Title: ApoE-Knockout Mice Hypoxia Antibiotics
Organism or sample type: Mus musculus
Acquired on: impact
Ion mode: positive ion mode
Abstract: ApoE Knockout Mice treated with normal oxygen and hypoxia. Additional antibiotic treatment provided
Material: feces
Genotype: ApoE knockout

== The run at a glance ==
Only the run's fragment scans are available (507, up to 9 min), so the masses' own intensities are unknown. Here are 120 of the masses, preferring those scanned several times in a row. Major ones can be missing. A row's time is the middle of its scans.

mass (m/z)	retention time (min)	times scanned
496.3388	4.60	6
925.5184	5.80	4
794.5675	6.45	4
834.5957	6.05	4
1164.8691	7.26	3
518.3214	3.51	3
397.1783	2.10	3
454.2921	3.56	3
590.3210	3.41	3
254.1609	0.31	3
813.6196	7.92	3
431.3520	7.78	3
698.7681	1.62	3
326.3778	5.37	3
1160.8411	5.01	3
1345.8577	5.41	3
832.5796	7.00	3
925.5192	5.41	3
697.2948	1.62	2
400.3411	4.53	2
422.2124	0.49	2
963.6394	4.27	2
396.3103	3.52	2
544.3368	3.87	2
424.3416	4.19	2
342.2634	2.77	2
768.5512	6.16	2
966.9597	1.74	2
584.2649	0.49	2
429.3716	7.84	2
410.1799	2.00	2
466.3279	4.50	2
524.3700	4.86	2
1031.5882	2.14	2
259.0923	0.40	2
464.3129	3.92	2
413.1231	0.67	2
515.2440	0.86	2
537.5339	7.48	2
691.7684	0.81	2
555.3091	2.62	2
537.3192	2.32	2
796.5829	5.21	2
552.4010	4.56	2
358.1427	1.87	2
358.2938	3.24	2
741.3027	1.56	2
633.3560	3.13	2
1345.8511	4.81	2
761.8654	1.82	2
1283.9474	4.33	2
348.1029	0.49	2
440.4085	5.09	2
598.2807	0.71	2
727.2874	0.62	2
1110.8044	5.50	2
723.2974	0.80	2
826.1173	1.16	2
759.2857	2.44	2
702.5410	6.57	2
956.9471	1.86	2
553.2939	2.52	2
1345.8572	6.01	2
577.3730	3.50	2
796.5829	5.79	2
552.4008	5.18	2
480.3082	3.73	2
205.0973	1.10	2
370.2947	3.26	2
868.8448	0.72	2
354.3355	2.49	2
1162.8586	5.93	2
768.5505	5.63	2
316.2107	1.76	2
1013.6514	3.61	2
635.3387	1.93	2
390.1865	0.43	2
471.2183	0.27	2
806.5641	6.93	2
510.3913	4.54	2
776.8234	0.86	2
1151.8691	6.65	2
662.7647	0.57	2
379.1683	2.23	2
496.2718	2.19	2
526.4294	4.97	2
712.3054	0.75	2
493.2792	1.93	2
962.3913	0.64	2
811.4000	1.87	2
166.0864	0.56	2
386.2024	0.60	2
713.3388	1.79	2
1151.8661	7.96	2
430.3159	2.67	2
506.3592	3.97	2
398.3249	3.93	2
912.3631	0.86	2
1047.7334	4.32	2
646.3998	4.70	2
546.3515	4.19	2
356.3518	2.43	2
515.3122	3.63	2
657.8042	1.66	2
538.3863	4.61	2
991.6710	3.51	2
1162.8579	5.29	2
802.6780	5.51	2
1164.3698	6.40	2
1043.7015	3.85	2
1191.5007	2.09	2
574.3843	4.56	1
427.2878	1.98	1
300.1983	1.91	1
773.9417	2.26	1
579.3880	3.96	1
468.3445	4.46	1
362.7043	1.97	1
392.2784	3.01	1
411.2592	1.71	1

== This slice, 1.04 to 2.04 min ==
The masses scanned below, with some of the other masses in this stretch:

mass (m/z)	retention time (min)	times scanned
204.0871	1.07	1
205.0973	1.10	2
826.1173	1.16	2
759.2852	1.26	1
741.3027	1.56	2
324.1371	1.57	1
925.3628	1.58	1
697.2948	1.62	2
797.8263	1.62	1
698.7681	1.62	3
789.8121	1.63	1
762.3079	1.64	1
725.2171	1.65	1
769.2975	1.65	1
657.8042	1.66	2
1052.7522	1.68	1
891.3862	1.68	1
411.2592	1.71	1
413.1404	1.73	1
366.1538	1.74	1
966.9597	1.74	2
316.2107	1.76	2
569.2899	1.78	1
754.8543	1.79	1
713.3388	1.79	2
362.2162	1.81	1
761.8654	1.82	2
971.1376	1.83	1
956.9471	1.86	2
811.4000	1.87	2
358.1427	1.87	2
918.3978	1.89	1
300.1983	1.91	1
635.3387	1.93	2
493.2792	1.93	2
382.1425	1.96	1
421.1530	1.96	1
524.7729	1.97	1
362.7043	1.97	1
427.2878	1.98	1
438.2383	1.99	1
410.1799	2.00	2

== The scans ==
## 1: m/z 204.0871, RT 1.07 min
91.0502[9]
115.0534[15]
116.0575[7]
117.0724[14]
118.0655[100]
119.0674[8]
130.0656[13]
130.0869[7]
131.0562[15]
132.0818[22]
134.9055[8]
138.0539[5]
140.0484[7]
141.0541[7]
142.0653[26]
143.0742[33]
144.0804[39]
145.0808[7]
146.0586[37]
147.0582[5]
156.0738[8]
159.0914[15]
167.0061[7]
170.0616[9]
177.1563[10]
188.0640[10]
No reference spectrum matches. No confident formula. Low-mass fragments fit 159.0914 C10H11N2+, 144.0804 C10H10N+, 130.0869 C6H12NO2+.

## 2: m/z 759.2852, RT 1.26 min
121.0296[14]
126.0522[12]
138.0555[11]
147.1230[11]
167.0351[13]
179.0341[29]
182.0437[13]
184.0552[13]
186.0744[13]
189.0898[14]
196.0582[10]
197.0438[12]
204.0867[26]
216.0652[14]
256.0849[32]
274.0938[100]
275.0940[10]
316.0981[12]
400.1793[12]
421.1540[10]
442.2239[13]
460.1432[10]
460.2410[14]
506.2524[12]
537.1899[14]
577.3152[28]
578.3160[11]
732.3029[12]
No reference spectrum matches. No confident formula. Low-mass fragments fit 138.0555 C7H8NO2+.

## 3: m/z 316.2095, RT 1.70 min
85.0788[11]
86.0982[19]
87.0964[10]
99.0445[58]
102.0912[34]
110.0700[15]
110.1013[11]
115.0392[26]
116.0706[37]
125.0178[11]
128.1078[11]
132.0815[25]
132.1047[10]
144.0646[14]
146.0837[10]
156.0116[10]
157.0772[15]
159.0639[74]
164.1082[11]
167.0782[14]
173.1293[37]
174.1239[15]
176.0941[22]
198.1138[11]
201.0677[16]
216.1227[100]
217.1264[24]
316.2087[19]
Tentative composition C16H30NO5+. A better scan would help confirm this.
Chance of each structure: COC(=O)CCC(=O)OCCN1C(C)(C)CC(O)CC1(C)C as [M+H]+: 12% | C=C(CC(=O)OC)OOCCN1C(C)(C)CC(O)CC1(C)C as [M+H]+: 4% | Artemether, COC1OC2OC3(C)CCC4C(C)CCC(C1C)C24OO3 as [M+NH4]+: 3% | something else: 81%
Peak formulas, by exact mass: 99.0445 C5H7O2+ | 102.0912 C5H12NO+ | 115.0392 C5H7O3+ | 116.0706 C5H10NO2+ | 128.1078 C7H14NO+ | 132.0815 C9H10N+ | 144.0646 C6H10NO3+ | 216.1227 C10H18NO4+ | 316.2087 precursor

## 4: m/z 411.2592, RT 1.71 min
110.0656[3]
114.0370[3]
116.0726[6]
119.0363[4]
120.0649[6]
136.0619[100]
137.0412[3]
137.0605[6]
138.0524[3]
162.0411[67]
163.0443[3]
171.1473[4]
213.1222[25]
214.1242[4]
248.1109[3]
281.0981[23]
Composition C20H35N4O5+; not identified further.

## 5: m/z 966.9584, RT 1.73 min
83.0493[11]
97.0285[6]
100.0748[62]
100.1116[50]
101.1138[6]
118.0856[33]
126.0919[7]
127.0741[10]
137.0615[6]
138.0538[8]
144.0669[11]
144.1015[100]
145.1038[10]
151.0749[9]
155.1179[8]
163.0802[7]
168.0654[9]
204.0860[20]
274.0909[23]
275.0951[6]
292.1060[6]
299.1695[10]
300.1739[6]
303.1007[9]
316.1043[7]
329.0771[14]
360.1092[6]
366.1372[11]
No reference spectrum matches. No confident formula. Low-mass fragments fit 155.1179 C8H15N2O+, 126.0919 C7H12NO+, 118.0856 C5H12NO2+, 100.1116 C6H14N+, 97.0285 C5H5O2+, 83.0493 C5H7O+.

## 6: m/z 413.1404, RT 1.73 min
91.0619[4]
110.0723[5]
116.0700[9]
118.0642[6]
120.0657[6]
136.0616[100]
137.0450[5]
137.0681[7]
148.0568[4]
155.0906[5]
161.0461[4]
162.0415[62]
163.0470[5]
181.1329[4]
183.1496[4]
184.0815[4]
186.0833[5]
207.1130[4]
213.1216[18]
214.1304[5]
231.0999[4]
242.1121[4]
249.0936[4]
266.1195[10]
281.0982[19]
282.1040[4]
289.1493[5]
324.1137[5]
Likely N6-Threonylcarbamoyladenosine, CC(O)C(NC(=O)Nc1ncnc2c1ncn2C1OC(CO)C(O)C1O)C(=O)O (C15H20N6O8, [M+H]+). Class: Purine nucleosides.
Chance of each structure for C15H20N6O8 [M+H]+: N6-Threonylcarbamoyladenosine, CC(O)C(NC(=O)Nc1ncnc2c1ncn2C1OC(CO)C(O)C1O)C(=O)O: 79% | something else: 21%
Peak formulas, by exact mass: 116.0700 C5H10NO2+ | 118.0642 C8H8N+ | 120.0657 C4H10NO3+ | 136.0616 C5H6N5+ protonated adenine | 162.0415 C6H4N5O+ | 213.1216 C8H15N5O2+• | 214.1304 C8H16N5O2+ | 324.1137 C9H18N5O8+ (loss of C6H3N)

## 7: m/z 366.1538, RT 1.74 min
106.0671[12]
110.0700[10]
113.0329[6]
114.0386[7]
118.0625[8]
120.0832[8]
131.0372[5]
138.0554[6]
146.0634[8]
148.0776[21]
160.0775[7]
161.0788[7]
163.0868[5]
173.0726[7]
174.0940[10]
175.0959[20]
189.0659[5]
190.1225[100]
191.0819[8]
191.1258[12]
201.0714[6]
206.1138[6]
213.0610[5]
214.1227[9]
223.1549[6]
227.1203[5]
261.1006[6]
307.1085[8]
C18H24NO7+; most likely C18H23NO7 as [M+H]+. No structure assigned. A better scan would help confirm this.
Chance of each structure for C18H23NO7 [M+H]+: CC(C)CC1=CC2C(OC(=O)C3OC(O)(CO)C(O)C3O)=CN=C2C=C1: 31% | CC1Cc2cc(OC3OC(C(=O)O)C(O)C(O)C3O)cc3c2N1C(C)C3 (in silico): 3% | something else: 66%
Peak formulas, by exact mass: 138.0554 C7H8NO2+ | 175.0959 C8H15O4+ | 190.1225 C12H16NO+ | 214.1227 C14H16NO+

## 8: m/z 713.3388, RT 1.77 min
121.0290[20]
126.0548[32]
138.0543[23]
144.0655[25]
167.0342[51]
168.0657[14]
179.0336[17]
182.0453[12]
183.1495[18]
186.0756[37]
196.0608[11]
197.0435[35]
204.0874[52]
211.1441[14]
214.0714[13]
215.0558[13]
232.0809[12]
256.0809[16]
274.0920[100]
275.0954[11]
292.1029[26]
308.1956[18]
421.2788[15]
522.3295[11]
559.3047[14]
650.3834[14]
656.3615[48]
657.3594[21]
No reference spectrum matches. No confident formula. Low-mass fragments fit 168.0657 C8H10NO3+, 144.0655 C6H10NO3+.

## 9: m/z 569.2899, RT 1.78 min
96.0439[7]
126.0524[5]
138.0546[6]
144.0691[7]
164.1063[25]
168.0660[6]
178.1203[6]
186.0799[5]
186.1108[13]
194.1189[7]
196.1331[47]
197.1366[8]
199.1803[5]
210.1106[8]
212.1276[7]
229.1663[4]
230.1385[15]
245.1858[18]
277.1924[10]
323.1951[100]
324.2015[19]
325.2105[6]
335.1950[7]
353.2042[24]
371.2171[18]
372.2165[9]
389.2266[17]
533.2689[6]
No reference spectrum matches. No confident formula. Losses from the precursor: C6H12O6 to 389.2266, C12H20O10 to 245.1858. Low-mass fragments fit 168.0660 C8H10NO3+.

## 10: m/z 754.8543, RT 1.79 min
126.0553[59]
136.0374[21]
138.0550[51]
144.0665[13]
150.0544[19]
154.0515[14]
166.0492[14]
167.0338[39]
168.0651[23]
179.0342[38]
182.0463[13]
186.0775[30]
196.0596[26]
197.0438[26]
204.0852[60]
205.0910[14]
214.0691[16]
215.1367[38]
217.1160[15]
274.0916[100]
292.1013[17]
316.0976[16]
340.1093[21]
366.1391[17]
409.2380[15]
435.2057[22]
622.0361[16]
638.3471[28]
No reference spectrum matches. No confident formula. Low-mass fragments fit 138.0550 C7H8NO2+, 126.0553 C6H8NO2+.

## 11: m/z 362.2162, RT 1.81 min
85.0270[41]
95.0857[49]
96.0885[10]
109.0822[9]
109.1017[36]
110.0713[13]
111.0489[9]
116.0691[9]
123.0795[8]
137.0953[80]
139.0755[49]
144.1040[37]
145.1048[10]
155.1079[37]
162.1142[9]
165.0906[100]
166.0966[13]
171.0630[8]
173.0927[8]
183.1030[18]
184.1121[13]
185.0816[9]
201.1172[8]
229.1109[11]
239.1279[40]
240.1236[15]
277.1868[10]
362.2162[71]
Probably CAR 10:1;O3, C17H31NO7, as [M+H]+.
Peak formulas, by exact mass: 95.0857 C7H11+ | 109.1017 C8H13+ | 123.0795 C8H11O+ | 137.0953 C9H13O+ | 139.0755 C8H11O2+ | 165.0906 C10H13O2+ | 184.1121 C13H14N+ | 185.0816 C9H13O4+ | 229.1109 C14H15NO2+• | 362.2162 precursor

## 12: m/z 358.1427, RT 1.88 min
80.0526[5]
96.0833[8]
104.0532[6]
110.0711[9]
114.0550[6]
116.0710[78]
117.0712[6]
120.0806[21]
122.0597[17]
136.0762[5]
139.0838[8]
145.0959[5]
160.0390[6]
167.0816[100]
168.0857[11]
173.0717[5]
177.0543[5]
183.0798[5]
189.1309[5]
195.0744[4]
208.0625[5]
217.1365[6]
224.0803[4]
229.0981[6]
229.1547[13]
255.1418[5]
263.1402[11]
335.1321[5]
C15H24N3O5S+; most likely C15H23N3O5S as [M+H]+. No structure assigned.
Chance of each structure: CSCCC(NC(=O)C1CCC(=O)N1)C(=O)N1CCCC1C(=O)O as [M+H]+ (in silico): 20% | Glu-Met-Pro, CSCCC(NC(=O)C(N)CCC(=O)O)C(=O)N1CCCC1C(=O)O as [M+H-H2O]+: 4% | something else: 76%
Peak formulas, by exact mass: 104.0532 C4H10NS+ | 110.0711 C5H8N3+ | 114.0550 C5H8NO2+ | 116.0710 C5H10NO2+ | 120.0806 C8H10N+ | 122.0597 C7H8NO+ | 136.0762 C8H10NO+ | 160.0390 C9H6NO2+ | 167.0816 C8H11N2O2+ | 173.0717 C10H9N2O+ | 177.0543 C10H9O3+ | 189.1309 C10H21OS+ | 217.1365 C10H21N2OS+ | 229.0981 C13H13N2O2+ | 229.1547 C11H21N2O3+ | 255.1418 C14H23O2S+ | 263.1402 C14H19N2O3+ (loss of CH5NO2S)

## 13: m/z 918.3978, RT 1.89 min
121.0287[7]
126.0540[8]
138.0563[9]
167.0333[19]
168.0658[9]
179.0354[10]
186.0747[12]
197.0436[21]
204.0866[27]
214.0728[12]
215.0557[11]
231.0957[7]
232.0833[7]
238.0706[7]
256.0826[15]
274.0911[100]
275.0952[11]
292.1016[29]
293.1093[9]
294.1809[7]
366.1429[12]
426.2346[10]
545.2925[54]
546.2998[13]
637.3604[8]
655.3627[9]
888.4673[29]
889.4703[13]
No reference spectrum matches. No confident formula. Low-mass fragments fit 168.0658 C8H10NO3+.

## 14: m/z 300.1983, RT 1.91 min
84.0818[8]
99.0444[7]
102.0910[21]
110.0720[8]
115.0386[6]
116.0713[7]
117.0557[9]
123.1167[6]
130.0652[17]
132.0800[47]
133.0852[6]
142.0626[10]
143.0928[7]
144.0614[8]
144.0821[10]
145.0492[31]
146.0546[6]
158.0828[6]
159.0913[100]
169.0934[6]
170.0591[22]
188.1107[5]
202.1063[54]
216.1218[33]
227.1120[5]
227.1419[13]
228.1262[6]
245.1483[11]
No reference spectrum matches. No confident formula. Low-mass fragments fit 123.1167 C9H15+, 116.0713 C5H10NO2+, 99.0444 C5H7O2+.

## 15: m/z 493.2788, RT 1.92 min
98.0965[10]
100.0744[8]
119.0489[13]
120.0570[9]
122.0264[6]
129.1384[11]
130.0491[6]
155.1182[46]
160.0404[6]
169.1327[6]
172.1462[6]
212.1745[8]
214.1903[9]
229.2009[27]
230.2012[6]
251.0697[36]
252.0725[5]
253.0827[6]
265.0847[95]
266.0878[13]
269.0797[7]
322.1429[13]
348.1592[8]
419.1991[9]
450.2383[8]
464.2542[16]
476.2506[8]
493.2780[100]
C28H37N4O4+; most likely C28H36N4O4 as [M+H]+. No structure assigned.
Chance of each structure for C28H36N4O4 [M+H]+: O=C1C2c3cc(ccc3OC2c2ccc(O)cc2)C2CC(O)=NCCCN1CCCCNCCCN2: 27% | O=C1CC2NCCCNCCCCN(CCCN1)C(=O)C=Cc1ccc(O)c(c1)Oc1ccc2cc1: 15% | O=C1CC2NCCCNCCCCN(CCCN1)C(=O)C1c3c(cccc32)OC1c1ccc(O)cc1: 14% | something else: 44%
Peak formulas, by exact mass: 98.0965 C6H12N+ | 119.0489 C8H7O+ | 129.1384 C7H17N2+ | 130.0491 C5H8NO3+ | 155.1182 C8H15N2O+ | 169.1327 C9H17N2O+ | 212.1745 C11H22N3O+ | 214.1903 C11H24N3O+ | 229.2009 C11H25N4O+ | 251.0697 C16H11O3+ | 265.0847 C17H13O3+ | 269.0797 C16H13O4+ | 322.1429 C20H20NO3+ | 348.1592 C22H22NO3+ | 450.2383 C26H32N3O4+ (loss of C2H5N) | 464.2542 C27H34N3O4+ (loss of CH3N) | 493.2780 precursor

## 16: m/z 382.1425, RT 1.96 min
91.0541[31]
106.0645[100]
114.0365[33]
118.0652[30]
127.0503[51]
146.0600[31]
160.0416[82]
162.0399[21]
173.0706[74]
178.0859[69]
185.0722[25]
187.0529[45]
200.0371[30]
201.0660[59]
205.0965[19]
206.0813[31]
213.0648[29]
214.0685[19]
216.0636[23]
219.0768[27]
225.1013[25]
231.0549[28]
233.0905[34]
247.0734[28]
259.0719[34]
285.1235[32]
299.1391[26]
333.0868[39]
C17H24N3O5S+; most likely C17H23N3O5S as [M+H]+. No structure assigned. A better scan would help confirm this.
Chance of each structure for C17H23N3O5S [M+H]+: COC(=O)C(NC(=O)C(N)c1ccccc1)C1NC(C(=O)O)C(C)(C)S1 (in silico): 7% | CC1(C)SC(CC(NC(=O)C(N)c2ccccc2)C(=O)O)NC1C(=O)O: 3% | something else: 90%
Peak formulas, by exact mass: 91.0541 C7H7+ | 106.0645 C7H8N+ | 114.0365 C5H8NS+ | 118.0652 C8H8N+ | 127.0503 C5H7N2O2+ | 146.0600 C9H8NO+ | 162.0399 C5H8NO5+ | 173.0706 C10H9N2O+ | 178.0859 C10H12NO2+ | 187.0529 C7H11N2O2S+ | 200.0371 C8H10NO3S+ | 201.0660 C11H9N2O2+ | 205.0965 C11H13N2O2+ | 206.0813 C11H12NO3+ | 213.0648 C12H9N2O2+ | 214.0685 C13H12NS+ | 216.0636 C4H14N3O5S+ | 219.0768 C11H11N2O3+ | 225.1013 C14H13N2O+ | 233.0905 C12H13N2O3+ | 247.0734 C9H15N2O4S+ | 259.0719 C13H11N2O4+ | 285.1235 C16H17N2O3+ | 299.1391 C17H19N2O3+

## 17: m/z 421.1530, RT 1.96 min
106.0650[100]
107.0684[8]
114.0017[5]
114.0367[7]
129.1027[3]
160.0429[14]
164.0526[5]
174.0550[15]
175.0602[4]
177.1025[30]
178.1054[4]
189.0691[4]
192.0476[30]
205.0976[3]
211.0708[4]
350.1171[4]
Tentatively CC(N)C(=O)NC(C(=O)NC1C(=O)N2C1SC(C)(C)C2C(=O)O)c1ccccc1 or a related isomer (C19H24N4O5S, [M+H]+).
Peak formulas, by exact mass: 106.0650 C7H8N+ | 114.0017 C4H4NOS+ | 114.0367 C5H8NS+ | 160.0429 C6H10NO2S+ | 164.0526 C9H10NS+ | 174.0550 C10H8NO2+ | 177.1025 C10H13N2O+ | 192.0476 C10H10NOS+ | 350.1171 C16H20N3O4S+ (loss of C3H5NO)

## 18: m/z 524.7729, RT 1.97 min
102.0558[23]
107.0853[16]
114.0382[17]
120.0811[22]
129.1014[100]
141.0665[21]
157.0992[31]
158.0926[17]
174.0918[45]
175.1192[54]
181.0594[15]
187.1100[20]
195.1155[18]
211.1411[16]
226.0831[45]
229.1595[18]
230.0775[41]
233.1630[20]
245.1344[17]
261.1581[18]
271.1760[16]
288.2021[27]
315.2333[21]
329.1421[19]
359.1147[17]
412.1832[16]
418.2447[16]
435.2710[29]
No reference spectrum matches. No confident formula. Low-mass fragments fit 120.0811 C8H10N+, 107.0853 C8H11+, 102.0558 C4H8NO2+. Possible markers: 120.0811 (phenylalanine immonium).

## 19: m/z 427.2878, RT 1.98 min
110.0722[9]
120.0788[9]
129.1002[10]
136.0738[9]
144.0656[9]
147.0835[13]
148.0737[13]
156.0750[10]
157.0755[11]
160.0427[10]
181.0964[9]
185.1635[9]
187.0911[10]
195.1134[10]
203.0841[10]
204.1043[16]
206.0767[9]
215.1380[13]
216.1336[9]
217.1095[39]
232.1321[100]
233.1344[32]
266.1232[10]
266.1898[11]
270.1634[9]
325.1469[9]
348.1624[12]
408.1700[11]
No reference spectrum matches. No confident formula. Low-mass fragments fit 157.0755 C10H9N2+, 144.0656 C6H10NO3+.

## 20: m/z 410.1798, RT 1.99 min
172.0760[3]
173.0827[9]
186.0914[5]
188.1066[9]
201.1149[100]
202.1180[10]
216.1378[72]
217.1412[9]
Tentative composition C20H28NO8+. A better scan would help confirm this.
Peak formulas, by exact mass: 186.0914 C12H12NO+ | 188.1066 C12H14NO+ | 201.1149 C13H15NO+• | 216.1378 C14H18NO+

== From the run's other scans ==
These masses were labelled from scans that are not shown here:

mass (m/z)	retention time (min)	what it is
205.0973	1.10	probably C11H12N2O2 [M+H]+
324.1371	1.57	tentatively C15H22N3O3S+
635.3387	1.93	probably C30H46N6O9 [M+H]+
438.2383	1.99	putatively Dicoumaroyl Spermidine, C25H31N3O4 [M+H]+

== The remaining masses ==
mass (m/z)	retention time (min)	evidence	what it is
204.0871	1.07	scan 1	unknown
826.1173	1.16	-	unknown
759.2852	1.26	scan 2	unknown
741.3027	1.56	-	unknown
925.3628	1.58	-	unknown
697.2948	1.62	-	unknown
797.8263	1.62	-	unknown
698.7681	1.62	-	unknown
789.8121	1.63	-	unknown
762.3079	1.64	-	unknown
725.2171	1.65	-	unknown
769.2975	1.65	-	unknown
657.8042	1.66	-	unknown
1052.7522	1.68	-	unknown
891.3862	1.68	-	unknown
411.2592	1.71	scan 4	probably C20H35N4O5+
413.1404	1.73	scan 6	likely N6-Threonylcarbamoyladenosine, C15H20N6O8 [M+H]+
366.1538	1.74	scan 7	probably C18H23NO7 [M+H]+
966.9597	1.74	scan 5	unknown
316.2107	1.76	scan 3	tentatively C16H30NO5+
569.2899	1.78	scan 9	unknown
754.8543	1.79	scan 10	unknown
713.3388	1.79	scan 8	unknown
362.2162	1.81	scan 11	likely CAR 10:1;O3, C17H31NO7 [M+H]+
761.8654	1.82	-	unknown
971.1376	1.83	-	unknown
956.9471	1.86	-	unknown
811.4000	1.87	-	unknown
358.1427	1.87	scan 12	probably C15H23N3O5S [M+H]+
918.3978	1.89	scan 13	unknown
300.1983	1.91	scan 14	unknown
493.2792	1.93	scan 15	probably C28H36N4O4 [M+H]+
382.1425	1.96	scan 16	probably C17H23N3O5S [M+H]+
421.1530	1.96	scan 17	tentatively CC(N)C(=O)NC(C(=O)NC1C(=O)N2C1SC(C)(C)C2C(=O)O)c1ccccc1 or an isomer, C19H24N4O5S [M+H]+
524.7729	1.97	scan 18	unknown
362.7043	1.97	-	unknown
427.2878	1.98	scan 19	unknown
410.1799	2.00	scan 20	tentatively C20H28NO8+